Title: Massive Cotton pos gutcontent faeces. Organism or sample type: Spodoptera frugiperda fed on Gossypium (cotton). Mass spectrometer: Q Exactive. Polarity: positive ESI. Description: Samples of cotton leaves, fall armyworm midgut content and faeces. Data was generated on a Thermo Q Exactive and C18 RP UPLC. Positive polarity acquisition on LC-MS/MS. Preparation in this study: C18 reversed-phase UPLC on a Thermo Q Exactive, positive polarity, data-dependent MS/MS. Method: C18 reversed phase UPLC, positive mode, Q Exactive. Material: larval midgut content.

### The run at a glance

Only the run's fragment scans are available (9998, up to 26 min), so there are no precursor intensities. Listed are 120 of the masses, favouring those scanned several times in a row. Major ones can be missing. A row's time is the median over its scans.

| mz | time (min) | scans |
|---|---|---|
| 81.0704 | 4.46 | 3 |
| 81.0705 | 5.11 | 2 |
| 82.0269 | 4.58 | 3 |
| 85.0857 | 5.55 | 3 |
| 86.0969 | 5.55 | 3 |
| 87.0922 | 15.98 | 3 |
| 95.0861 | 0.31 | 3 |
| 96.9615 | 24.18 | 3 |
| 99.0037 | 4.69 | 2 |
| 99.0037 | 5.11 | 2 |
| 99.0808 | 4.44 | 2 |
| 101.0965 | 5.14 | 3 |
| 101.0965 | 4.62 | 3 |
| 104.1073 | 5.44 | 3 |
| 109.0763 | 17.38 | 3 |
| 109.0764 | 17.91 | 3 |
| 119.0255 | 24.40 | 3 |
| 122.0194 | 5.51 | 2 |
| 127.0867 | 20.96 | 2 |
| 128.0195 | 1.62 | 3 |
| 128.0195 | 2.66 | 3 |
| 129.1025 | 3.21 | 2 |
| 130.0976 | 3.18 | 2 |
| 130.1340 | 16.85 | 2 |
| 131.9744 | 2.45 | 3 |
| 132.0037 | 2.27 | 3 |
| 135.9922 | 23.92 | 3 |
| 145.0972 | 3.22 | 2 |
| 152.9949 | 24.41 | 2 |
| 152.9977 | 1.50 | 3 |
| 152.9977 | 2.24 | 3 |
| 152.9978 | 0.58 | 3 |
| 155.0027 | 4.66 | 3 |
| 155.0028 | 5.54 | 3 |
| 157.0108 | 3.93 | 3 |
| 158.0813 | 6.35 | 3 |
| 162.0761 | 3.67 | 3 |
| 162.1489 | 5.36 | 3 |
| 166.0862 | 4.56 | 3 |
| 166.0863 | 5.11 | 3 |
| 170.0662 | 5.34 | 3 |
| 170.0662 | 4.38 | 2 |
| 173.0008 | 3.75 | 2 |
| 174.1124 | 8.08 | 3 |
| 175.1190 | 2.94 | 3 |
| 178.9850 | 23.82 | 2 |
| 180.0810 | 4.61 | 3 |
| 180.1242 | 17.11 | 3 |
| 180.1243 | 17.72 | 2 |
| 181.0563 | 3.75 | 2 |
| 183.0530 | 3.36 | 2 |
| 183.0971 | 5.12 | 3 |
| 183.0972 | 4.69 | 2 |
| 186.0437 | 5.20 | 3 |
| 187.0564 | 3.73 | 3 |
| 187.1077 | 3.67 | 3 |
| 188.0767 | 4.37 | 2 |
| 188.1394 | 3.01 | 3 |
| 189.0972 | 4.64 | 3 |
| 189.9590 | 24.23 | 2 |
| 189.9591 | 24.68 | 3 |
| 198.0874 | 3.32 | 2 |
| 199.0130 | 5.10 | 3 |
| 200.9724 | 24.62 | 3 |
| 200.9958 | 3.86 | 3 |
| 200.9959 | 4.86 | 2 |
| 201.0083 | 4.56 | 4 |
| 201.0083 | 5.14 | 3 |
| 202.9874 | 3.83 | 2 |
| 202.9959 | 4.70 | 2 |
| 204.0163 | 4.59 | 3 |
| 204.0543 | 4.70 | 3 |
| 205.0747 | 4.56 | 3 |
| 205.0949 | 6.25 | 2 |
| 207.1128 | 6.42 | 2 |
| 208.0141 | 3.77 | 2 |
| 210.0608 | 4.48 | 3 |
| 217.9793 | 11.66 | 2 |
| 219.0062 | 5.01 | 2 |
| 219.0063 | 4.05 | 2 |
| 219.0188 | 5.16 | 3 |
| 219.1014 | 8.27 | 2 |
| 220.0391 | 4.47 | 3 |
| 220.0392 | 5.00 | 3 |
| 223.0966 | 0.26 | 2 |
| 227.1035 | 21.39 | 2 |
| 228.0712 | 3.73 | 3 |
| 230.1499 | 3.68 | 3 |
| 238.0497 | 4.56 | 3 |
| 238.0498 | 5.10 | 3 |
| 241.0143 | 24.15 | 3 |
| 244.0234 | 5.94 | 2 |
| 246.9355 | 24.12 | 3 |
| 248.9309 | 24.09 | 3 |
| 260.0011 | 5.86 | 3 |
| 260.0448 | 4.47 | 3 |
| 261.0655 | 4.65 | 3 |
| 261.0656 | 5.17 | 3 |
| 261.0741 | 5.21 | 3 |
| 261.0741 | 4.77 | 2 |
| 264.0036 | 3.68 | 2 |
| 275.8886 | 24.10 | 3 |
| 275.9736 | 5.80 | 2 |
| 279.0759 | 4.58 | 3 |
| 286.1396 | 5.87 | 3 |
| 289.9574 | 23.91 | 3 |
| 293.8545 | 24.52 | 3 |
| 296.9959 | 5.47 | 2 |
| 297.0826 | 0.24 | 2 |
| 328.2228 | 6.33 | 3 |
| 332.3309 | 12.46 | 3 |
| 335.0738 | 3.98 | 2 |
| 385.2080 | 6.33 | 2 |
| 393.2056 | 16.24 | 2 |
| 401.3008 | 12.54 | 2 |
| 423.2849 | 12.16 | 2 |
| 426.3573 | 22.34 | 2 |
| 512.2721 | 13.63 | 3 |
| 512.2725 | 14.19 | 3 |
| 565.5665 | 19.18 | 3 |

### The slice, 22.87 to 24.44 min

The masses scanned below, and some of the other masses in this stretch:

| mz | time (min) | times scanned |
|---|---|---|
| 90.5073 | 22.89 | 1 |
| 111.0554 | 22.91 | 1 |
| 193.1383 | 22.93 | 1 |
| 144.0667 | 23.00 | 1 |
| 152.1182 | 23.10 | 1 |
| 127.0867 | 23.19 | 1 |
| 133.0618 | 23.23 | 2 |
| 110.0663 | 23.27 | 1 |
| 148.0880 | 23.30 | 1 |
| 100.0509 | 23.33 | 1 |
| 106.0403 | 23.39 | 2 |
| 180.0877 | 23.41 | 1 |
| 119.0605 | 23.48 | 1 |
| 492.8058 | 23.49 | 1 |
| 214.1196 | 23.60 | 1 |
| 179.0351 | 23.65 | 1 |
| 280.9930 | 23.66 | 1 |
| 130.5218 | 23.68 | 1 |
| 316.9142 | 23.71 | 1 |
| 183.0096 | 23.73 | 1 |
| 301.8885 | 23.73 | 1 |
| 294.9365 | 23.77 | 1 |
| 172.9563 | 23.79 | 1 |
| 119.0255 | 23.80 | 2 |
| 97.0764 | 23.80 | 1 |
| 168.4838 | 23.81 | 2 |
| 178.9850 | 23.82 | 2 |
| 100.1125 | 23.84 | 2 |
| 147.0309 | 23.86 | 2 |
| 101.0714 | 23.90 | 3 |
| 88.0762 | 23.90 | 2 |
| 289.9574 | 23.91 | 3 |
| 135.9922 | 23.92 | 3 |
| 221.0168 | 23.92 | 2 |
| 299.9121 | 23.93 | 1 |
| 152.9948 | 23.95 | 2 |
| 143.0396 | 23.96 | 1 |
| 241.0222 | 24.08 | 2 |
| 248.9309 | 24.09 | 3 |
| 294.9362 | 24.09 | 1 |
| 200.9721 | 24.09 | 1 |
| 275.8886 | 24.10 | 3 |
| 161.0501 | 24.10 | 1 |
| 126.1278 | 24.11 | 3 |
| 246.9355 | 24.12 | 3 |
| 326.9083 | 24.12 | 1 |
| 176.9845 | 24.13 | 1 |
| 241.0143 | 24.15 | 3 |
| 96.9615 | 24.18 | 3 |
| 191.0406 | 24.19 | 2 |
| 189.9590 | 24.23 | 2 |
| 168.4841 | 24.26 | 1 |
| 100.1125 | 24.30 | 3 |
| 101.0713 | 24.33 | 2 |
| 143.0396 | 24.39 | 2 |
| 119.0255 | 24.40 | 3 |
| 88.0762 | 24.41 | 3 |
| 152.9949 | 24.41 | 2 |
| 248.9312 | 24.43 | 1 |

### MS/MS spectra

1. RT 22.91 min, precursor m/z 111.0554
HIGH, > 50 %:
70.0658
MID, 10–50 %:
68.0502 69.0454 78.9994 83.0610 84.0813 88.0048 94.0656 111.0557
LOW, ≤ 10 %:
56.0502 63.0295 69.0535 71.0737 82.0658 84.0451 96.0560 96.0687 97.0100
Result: Ion formula probably C5H7N2O+. Another ion of the same compound would help confirm this.

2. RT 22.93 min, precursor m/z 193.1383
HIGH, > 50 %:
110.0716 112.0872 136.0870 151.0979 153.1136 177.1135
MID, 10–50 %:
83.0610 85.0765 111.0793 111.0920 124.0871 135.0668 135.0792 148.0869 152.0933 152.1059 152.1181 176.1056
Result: Not annotated.

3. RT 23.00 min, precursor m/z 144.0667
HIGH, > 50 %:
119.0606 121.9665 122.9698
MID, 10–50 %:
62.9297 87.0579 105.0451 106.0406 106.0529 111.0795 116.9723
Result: By mass alone: 105.0451 C6H5N2+.

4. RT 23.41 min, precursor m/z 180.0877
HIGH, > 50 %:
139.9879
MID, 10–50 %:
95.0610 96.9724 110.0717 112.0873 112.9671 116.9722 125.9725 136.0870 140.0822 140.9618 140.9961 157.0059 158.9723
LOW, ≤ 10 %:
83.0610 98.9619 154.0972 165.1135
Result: By mass alone: 136.0870 C7H10N3+, 112.0873 C5H10N3+, 110.0717 C5H8N3+, 95.0610 C5H7N2+, 83.0610 C4H7N2+.

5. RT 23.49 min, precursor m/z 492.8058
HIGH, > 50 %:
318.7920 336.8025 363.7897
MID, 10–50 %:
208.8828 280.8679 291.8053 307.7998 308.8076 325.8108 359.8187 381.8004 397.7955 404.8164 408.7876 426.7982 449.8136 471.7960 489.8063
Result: Reads as inorganic or metal-containing ion. Confidence 0.65.

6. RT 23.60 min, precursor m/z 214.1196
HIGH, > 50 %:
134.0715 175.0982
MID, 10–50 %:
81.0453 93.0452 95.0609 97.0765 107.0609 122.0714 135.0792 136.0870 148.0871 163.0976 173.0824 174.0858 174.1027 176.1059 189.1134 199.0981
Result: By mass alone: 174.1027 C10H12N3+, 148.0871 C8H10N3+, 136.0870 C7H10N3+, 122.0714 C6H8N3+, 107.0609 C6H7N2+, 97.0765 C5H9N2+, 95.0609 C5H7N2+, 93.0452 C5H5N2+, 81.0453 C4H5N2+.

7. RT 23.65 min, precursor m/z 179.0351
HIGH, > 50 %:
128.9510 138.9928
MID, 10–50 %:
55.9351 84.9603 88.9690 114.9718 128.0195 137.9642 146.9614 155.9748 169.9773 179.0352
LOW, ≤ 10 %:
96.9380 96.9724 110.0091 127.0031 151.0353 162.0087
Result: Reads as inorganic or metal-containing ion. Confidence 0.65.

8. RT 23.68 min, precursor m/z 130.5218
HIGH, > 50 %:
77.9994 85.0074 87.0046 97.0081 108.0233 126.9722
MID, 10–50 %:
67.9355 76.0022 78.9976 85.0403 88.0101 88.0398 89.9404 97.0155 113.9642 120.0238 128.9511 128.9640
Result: No annotation.

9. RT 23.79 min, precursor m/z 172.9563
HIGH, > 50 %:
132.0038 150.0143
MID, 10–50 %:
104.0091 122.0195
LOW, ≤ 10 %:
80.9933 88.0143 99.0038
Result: Reads as inorganic or metal-containing ion. This scan alone may not settle the call. Confidence 0.78.

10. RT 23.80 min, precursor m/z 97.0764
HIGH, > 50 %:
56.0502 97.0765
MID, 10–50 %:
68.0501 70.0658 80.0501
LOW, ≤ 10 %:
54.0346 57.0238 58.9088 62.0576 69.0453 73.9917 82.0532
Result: The ion is C5H9N2+. Confidence 1.00.
Peaks: 56.0502 C3H6N+ loss of C2H3N; 68.0501 C4H6N+ loss of CH3N; 69.0453 C3H5N2+ loss of C2H4; 70.0658 C4H8N+ loss of HCN; 80.0501 C5H6N+ loss of NH3; 97.0765 C5H9N2+ (precursor)

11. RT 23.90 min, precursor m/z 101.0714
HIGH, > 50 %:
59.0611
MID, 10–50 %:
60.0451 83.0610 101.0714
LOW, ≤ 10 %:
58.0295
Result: The ion is C4H9N2O+. Confidence 0.95.
Peaks: 58.0295 C2H4NO+ loss of C2H5N; 59.0611 C2H7N2+ loss of C2H2O; 60.0451 C2H6NO+ loss of C2H3N; 83.0610 C4H7N2+ loss of H2O; 101.0714 C4H9N2O+ (precursor)

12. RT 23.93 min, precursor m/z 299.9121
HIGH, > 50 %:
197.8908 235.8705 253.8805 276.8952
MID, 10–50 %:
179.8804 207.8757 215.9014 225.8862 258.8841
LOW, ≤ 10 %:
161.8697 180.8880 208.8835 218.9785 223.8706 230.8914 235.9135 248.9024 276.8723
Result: Reads as inorganic or metal-containing ion. Confidence 0.80.

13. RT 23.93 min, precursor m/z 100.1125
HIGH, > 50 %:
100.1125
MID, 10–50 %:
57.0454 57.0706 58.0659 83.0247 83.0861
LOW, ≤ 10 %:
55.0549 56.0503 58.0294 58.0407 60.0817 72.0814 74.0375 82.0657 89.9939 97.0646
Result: Ion C6H14N+, likely [M+H]+ of C6H13N; structure open. Confidence 0.91.
Peaks: 55.0549 C4H7+ loss of C2H7N; 56.0503 C3H6N+ loss of C3H8; 57.0706 C4H9+ loss of C2H5N; 58.0659 C3H8N+ loss of C3H6; 72.0814 C4H10N+ loss of C2H4; 83.0861 C6H11+ loss of NH3; 100.1125 C6H14N+ (precursor)

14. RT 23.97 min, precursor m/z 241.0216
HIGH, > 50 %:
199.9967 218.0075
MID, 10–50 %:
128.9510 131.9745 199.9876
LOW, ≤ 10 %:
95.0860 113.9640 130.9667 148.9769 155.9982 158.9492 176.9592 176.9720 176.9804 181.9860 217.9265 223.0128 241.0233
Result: Reads as inorganic or metal-containing ion. Confidence 0.80.

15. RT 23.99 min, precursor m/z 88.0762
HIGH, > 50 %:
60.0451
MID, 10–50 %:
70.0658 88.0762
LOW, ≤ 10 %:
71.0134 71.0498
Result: Ion C4H10NO+, likely [M+H]+ of C4H9NO; structure open. Confidence 0.90.
Structure candidates for C4H9NO [M+H]+, most likely first: N-ethylacetamide, CCNC(C)=O 0.26; 3-methylazetidin-2-ol, CC1CNC1O 0.06; 1-methylazetidin-2-ol, CN1CCC1O 0.06; 2-methylazetidin-2-ol, CC1(O)CCN1 0.04; not listed 0.58
Peaks: 60.0451 C2H6NO+ loss of C2H4; 70.0658 C4H8N+ loss of H2O; 88.0762 C4H10NO+ (precursor)

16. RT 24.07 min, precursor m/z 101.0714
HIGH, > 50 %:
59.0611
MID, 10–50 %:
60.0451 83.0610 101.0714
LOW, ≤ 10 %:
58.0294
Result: The ion is C4H9N2O+. Confidence 0.95.
Peaks: 58.0294 C2H4NO+ loss of C2H5N; 59.0611 C2H7N2+ loss of C2H2O; 60.0451 C2H6NO+ loss of C2H3N; 83.0610 C4H7N2+ loss of H2O; 101.0714 C4H9N2O+ (precursor)

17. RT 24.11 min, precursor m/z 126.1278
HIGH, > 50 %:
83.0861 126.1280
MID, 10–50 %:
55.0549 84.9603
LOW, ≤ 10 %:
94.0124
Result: The ion is C8H16N+. Confidence 1.00. Likely class: Organonitrogen compounds.
Peaks: 55.0549 C4H7+ loss of C4H9N; 83.0861 C6H11+ loss of C2H5N; 126.1280 C8H16N+ (precursor)

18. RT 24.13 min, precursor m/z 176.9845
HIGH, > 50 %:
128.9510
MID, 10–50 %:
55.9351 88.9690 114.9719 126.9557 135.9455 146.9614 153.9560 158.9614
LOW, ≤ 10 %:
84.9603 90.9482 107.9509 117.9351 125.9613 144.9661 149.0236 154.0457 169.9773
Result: Reads as inorganic or metal-containing ion. Confidence 0.80.

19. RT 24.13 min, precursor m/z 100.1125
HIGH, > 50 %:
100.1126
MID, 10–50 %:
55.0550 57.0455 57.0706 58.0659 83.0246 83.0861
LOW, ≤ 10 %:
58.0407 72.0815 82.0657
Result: Ion C6H14N+, likely [M+H]+ of C6H13N; structure open. Confidence 0.91.
Peaks: 55.0550 C4H7+ loss of C2H7N; 57.0706 C4H9+ loss of C2H5N; 58.0659 C3H8N+ loss of C3H6; 72.0815 C4H10N+ loss of C2H4; 83.0861 C6H11+ loss of NH3; 100.1126 C6H14N+ (precursor)

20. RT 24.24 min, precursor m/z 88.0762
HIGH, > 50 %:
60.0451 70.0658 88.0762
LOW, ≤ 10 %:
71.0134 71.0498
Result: Ion C4H10NO+, likely [M+H]+ of C4H9NO; structure open. Confidence 0.91.
Structure candidates for C4H9NO [M+H]+, most likely first: N-ethylacetamide, CCNC(C)=O 0.26; 3-methylazetidin-2-ol, CC1CNC1O 0.06; 1-methylazetidin-2-ol, CN1CCC1O 0.06; 2-methylazetidin-2-ol, CC1(O)CCN1 0.04; not listed 0.58
Peaks: 60.0451 C2H6NO+ loss of C2H4; 70.0658 C4H8N+ loss of H2O; 71.0498 C4H7O+ loss of NH3; 88.0762 C4H10NO+ (precursor)

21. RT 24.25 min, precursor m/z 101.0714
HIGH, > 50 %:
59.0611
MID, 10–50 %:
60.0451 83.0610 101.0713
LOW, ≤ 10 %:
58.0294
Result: The ion is C4H9N2O+. Confidence 0.95.
Peaks: 59.0611 C2H7N2+ loss of C2H2O; 60.0451 C2H6NO+ loss of C2H3N; 83.0610 C4H7N2+ loss of H2O; 101.0713 C4H9N2O+ (precursor)

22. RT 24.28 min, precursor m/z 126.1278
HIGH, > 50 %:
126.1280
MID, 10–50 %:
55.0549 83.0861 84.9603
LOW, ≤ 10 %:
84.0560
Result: The ion is C8H16N+. Confidence 1.00.
Peaks: 55.0549 C4H7+ loss of C4H9N; 83.0861 C6H11+ loss of C2H5N; 126.1280 C8H16N+ (precursor)

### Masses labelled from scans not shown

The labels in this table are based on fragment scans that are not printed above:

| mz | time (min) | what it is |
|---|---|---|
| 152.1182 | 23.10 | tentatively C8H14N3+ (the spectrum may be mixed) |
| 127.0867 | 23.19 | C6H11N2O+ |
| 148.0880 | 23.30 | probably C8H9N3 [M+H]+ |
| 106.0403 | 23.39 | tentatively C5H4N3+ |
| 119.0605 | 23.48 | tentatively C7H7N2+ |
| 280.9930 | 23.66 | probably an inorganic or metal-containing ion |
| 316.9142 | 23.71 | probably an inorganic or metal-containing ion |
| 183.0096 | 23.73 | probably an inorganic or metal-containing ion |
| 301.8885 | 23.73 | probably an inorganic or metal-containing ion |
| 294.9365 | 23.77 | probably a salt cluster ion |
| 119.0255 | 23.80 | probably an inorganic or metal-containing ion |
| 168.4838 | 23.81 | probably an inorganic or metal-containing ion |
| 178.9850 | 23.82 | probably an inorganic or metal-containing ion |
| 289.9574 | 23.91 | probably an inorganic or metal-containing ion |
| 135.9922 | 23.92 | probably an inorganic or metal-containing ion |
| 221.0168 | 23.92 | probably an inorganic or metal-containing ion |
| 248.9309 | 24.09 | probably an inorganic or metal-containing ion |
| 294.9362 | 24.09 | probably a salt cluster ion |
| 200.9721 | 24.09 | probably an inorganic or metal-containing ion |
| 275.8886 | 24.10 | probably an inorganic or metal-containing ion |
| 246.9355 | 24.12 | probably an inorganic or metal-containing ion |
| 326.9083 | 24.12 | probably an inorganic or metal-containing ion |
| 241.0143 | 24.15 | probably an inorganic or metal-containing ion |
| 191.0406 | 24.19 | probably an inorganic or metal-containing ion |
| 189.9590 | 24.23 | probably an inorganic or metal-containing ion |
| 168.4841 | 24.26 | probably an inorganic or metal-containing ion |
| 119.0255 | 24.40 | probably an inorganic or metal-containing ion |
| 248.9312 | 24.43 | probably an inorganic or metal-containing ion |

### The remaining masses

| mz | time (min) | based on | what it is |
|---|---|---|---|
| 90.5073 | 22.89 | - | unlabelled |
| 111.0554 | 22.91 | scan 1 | tentatively C5H7N2O+ |
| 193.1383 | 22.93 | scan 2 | unlabelled |
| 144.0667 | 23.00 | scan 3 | unlabelled |
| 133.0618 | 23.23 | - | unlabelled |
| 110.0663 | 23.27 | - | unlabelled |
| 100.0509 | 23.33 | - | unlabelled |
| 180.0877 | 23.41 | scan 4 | unlabelled |
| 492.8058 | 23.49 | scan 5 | probably an inorganic or metal-containing ion |
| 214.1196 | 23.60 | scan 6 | unlabelled |
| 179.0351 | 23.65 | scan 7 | probably an inorganic or metal-containing ion |
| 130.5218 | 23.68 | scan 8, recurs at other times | unlabelled (perhaps background, or a peak's tail) |
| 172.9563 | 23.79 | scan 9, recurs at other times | probably an inorganic or metal-containing ion (perhaps background, or a peak's tail) |
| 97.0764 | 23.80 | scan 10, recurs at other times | C5H9N2+ (perhaps background, or a peak's tail) |
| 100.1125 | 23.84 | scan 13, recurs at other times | probably C6H13N [M+H]+ (perhaps background, or a peak's tail) |
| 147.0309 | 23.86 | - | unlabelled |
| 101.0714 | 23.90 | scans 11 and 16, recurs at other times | C4H9N2O+ (perhaps background, or a peak's tail) |
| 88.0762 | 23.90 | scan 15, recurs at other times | probably C4H9NO [M+H]+ (perhaps background, or a peak's tail) |
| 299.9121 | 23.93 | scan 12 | probably an inorganic or metal-containing ion |
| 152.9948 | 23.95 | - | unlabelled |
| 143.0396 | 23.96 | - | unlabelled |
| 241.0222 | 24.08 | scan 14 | probably an inorganic or metal-containing ion |
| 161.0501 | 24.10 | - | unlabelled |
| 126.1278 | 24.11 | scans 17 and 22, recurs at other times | C8H16N+ (perhaps background, or a peak's tail) |
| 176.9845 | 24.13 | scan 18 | probably an inorganic or metal-containing ion |
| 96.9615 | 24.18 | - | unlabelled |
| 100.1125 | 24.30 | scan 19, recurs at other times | probably C6H13N [M+H]+ (perhaps background, or a peak's tail) |
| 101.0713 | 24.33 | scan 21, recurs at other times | C4H9N2O+ (perhaps background, or a peak's tail) |
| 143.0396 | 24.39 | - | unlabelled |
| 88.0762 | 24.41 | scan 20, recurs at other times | probably C4H9NO [M+H]+ (perhaps background, or a peak's tail) |
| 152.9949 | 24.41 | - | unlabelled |